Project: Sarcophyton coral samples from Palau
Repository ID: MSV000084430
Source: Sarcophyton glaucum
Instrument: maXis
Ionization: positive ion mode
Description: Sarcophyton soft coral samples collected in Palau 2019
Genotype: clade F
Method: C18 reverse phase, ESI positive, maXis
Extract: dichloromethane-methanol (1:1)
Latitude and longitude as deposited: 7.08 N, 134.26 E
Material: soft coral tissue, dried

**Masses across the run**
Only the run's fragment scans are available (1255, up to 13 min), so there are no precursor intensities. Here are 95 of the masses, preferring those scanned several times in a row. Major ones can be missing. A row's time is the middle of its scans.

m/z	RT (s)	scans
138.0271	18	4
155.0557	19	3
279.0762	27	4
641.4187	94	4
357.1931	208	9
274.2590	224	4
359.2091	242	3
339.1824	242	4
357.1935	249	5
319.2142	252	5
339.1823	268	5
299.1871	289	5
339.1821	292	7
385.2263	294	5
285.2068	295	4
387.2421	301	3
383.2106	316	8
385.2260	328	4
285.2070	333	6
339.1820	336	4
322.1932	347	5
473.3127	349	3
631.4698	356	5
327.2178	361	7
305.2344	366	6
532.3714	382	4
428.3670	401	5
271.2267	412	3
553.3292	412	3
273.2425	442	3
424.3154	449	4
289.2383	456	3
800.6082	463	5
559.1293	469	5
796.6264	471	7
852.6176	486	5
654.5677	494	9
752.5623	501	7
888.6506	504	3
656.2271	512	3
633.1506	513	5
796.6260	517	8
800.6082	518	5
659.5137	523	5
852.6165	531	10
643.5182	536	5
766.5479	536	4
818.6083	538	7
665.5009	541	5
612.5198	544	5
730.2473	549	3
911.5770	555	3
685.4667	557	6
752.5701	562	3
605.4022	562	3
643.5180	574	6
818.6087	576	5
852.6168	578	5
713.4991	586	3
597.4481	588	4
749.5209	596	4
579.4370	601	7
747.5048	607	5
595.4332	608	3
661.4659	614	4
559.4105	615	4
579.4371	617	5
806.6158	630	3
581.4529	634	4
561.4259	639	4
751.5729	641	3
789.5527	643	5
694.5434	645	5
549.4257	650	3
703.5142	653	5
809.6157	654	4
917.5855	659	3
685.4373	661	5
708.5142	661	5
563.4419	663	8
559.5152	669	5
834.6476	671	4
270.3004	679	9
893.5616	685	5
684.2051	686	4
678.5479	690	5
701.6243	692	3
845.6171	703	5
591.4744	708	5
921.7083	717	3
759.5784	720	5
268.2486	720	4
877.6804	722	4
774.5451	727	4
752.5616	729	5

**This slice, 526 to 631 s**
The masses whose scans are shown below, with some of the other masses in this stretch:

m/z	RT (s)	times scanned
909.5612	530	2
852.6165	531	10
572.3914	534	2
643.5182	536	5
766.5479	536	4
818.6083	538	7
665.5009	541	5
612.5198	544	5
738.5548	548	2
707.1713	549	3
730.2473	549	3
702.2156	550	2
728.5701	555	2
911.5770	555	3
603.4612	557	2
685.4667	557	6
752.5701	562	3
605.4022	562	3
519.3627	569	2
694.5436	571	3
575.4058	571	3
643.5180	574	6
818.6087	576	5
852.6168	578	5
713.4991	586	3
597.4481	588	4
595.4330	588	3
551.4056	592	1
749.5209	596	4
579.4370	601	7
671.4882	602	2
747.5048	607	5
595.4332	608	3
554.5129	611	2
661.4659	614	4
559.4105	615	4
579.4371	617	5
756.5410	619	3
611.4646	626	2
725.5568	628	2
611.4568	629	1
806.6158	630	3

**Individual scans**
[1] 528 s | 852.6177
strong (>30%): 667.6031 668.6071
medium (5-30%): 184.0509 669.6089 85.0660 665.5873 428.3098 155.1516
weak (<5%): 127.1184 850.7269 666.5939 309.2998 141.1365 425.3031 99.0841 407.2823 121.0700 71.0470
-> Best ion formula, uncertain: C48H87NO9P+. (p = 0.52).
Fragment ions: m/z 665.5873 C45H77O3+ (C3H10NO6P lost) | m/z 666.5939 C41H81NO3P+ (C7H6O6 lost) | m/z 667.6031 C45H79O3+ (C3H8NO6P lost)

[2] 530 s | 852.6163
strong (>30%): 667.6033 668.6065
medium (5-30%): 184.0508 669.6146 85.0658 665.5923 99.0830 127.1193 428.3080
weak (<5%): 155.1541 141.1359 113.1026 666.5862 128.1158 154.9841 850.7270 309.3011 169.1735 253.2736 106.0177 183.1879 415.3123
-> Best ion formula, uncertain: C48H87NO9P+. (p = 0.52).
Fragment ions: m/z 85.0658 C5H9O+ | m/z 667.6033 C45H79O3+ (C3H8NO6P lost)

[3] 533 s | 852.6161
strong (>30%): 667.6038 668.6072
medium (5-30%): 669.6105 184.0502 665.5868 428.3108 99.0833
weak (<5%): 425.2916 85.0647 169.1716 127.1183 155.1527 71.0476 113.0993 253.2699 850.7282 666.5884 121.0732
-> Best ion formula, uncertain: C48H87NO9P+. (p = 0.52).
Fragment ions: m/z 85.0647 C5H9O+ | m/z 667.6038 C45H79O3+ (C3H8NO6P lost)

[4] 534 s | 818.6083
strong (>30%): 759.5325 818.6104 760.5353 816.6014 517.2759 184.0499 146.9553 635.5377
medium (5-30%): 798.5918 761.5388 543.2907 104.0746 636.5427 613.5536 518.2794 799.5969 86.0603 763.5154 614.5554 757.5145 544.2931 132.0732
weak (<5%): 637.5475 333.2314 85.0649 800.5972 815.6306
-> Losses from the precursor: C3H9N to 759.5325. Small ions: 86.0603 C4H8NO+.

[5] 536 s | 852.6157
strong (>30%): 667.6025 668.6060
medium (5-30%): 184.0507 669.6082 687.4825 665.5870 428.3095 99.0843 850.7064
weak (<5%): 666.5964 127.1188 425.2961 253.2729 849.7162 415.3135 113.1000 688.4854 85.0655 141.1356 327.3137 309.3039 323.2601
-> Best ion formula, uncertain: C48H87NO9P+. (p = 0.52).
Fragment ions: m/z 665.5870 C45H77O3+ (C3H10NO6P lost) | m/z 666.5964 C41H81NO3P+ (C7H6O6 lost) | m/z 667.6025 C45H79O3+ (C3H8NO6P lost)

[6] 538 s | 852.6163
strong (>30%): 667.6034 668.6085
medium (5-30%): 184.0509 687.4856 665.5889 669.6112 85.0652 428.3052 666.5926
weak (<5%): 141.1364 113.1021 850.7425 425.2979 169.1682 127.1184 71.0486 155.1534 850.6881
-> Best ion formula, uncertain: C48H87NO9P+. (p = 0.52).
Fragment ions: m/z 85.0652 C5H9O+ | m/z 184.0509 C12H8O2+• | m/z 665.5889 C45H77O3+ (C3H10NO6P lost) | m/z 667.6034 C45H79O3+ (C3H8NO6P lost)

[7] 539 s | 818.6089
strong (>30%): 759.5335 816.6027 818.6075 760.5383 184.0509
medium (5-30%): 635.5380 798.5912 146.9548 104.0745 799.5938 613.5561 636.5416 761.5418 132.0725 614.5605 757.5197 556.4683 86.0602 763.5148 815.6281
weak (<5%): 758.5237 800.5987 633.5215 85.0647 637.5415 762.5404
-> Losses from the precursor: C3H9N to 759.5335. Small ions: 86.0602 C4H8NO+.

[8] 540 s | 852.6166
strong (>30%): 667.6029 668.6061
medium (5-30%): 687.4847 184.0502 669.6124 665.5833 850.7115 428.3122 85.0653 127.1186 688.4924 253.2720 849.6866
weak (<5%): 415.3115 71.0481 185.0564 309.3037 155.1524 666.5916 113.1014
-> Best ion formula, uncertain: C48H87NO9P+. (p = 0.52).
Fragment ions: m/z 85.0653 C5H9O+ | m/z 428.3122 C20H47NO6P+ | m/z 665.5833 C38H82O6P+ (C10H5NO3 lost) | m/z 667.6029 C45H79O3+ (C3H8NO6P lost) | m/z 688.4924 C37H71NO8P+ (C11H16O lost)

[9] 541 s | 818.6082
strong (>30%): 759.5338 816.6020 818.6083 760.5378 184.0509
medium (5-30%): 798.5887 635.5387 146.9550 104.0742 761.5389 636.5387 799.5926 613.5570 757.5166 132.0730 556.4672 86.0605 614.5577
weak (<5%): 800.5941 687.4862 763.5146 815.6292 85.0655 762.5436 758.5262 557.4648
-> Losses from the precursor: C3H9N to 759.5338. Small ions: 86.0605 C4H8NO+.

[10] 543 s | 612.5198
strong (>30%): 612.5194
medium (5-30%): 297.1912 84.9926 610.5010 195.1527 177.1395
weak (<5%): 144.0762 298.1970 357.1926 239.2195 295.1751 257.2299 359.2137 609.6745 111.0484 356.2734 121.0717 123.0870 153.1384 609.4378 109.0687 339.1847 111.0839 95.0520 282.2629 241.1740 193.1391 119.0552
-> Small ions: 153.1384 C9H17N2+, 144.0762 C5H10N3O2+.

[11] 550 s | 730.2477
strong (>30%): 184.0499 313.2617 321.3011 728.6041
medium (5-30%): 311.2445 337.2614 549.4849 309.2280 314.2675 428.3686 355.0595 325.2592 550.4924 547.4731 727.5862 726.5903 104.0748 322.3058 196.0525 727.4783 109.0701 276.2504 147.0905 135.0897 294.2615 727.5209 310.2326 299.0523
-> No confident match or formula.

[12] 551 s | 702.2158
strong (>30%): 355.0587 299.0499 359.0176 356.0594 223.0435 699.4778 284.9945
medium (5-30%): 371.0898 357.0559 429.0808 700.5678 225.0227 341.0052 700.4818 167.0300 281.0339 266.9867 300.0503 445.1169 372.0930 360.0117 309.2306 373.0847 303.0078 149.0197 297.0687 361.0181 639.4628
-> Ranked ion formulas (unconfirmed): C32H36N3O15+ 0.15.

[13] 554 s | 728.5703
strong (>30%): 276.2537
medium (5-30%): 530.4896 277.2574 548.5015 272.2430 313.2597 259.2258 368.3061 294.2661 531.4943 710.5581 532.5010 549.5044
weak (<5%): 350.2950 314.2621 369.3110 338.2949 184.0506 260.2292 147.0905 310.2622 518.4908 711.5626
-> Probably HexCer 35:2;O3, C41H77NO9, as [M+H]+. A better scan would help confirm this. (p = 0.73).
Fragment ions: m/z 259.2258 C15H31O3+ | m/z 276.2537 C15H34NO3+ | m/z 368.3061 C26H40O+• | m/z 710.5581 C41H76NO8+ (H2O lost)

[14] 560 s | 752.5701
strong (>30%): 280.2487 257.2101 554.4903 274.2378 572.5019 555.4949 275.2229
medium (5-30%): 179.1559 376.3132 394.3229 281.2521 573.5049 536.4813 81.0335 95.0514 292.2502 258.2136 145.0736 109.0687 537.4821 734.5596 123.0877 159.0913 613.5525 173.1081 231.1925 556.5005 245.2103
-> Losses from the precursor: H2O to 734.5596. Small ions: 159.0913 C10H11N2+, 81.0335 C5H5O+.

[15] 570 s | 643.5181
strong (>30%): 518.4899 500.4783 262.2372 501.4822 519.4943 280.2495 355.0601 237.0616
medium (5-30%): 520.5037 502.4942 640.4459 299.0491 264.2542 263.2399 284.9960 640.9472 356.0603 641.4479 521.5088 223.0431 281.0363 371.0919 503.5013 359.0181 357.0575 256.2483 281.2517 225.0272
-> Best ion formula, uncertain: C36H72N2O5P+. Another ion of the same compound would help confirm this.

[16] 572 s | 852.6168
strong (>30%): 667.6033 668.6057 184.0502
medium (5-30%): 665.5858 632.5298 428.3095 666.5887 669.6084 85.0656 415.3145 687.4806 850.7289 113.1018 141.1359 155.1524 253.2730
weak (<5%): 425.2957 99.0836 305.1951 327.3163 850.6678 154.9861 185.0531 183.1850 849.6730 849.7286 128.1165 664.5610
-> Best ion formula, uncertain: C48H87NO9P+. (p = 0.52).
Fragment ions: m/z 85.0656 C5H9O+ | m/z 305.1951 C15H29O6+ | m/z 632.5298 C40H73O3P+• | m/z 667.6033 C45H79O3+ (C3H8NO6P lost)

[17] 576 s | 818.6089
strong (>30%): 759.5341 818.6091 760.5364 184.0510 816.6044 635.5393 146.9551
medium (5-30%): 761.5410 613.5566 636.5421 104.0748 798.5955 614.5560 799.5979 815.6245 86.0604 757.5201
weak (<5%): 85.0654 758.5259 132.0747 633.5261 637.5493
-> Losses from the precursor: C3H9N to 759.5341. Small ions: 86.0604 C4H8NO+.

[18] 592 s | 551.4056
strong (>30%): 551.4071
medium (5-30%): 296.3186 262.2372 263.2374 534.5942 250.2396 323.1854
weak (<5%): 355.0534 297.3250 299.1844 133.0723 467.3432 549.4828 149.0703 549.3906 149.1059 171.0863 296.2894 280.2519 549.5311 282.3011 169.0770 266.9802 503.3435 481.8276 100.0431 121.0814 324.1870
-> Ranked ion formulas (unconfirmed): C31H55N2O6+ 0.11.

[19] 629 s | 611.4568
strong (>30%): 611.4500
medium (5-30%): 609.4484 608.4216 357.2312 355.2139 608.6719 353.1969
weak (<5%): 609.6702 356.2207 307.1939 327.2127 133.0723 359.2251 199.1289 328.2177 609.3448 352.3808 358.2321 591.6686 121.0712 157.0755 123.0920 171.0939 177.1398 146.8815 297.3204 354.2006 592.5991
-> Small ions: 157.0755 C10H9N2+, 123.0920 C7H11N2+.

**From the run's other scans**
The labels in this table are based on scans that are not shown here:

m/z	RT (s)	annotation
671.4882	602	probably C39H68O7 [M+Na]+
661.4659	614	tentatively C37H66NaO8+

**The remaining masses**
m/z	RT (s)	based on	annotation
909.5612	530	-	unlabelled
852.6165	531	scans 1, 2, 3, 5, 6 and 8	tentatively C48H87NO9P+
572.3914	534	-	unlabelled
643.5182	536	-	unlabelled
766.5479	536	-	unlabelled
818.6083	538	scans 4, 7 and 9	unlabelled
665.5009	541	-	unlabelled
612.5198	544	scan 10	unlabelled
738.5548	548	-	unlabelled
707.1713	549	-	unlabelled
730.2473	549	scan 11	unlabelled
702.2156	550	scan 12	unlabelled
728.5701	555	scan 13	likely HexCer 35:2;O3, C41H77NO9 [M+H]+
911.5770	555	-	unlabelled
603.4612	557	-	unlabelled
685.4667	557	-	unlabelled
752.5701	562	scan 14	unlabelled
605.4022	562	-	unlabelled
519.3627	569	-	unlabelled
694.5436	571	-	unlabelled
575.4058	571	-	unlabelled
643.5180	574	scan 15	tentatively C36H72N2O5P+
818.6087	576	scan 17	unlabelled
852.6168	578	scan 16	tentatively C48H87NO9P+
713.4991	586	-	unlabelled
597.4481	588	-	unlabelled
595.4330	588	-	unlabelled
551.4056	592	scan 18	unlabelled
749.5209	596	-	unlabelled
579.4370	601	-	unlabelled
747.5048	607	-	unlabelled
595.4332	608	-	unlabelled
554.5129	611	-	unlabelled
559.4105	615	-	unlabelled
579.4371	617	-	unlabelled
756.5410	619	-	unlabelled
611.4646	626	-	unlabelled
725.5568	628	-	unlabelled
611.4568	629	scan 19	unlabelled
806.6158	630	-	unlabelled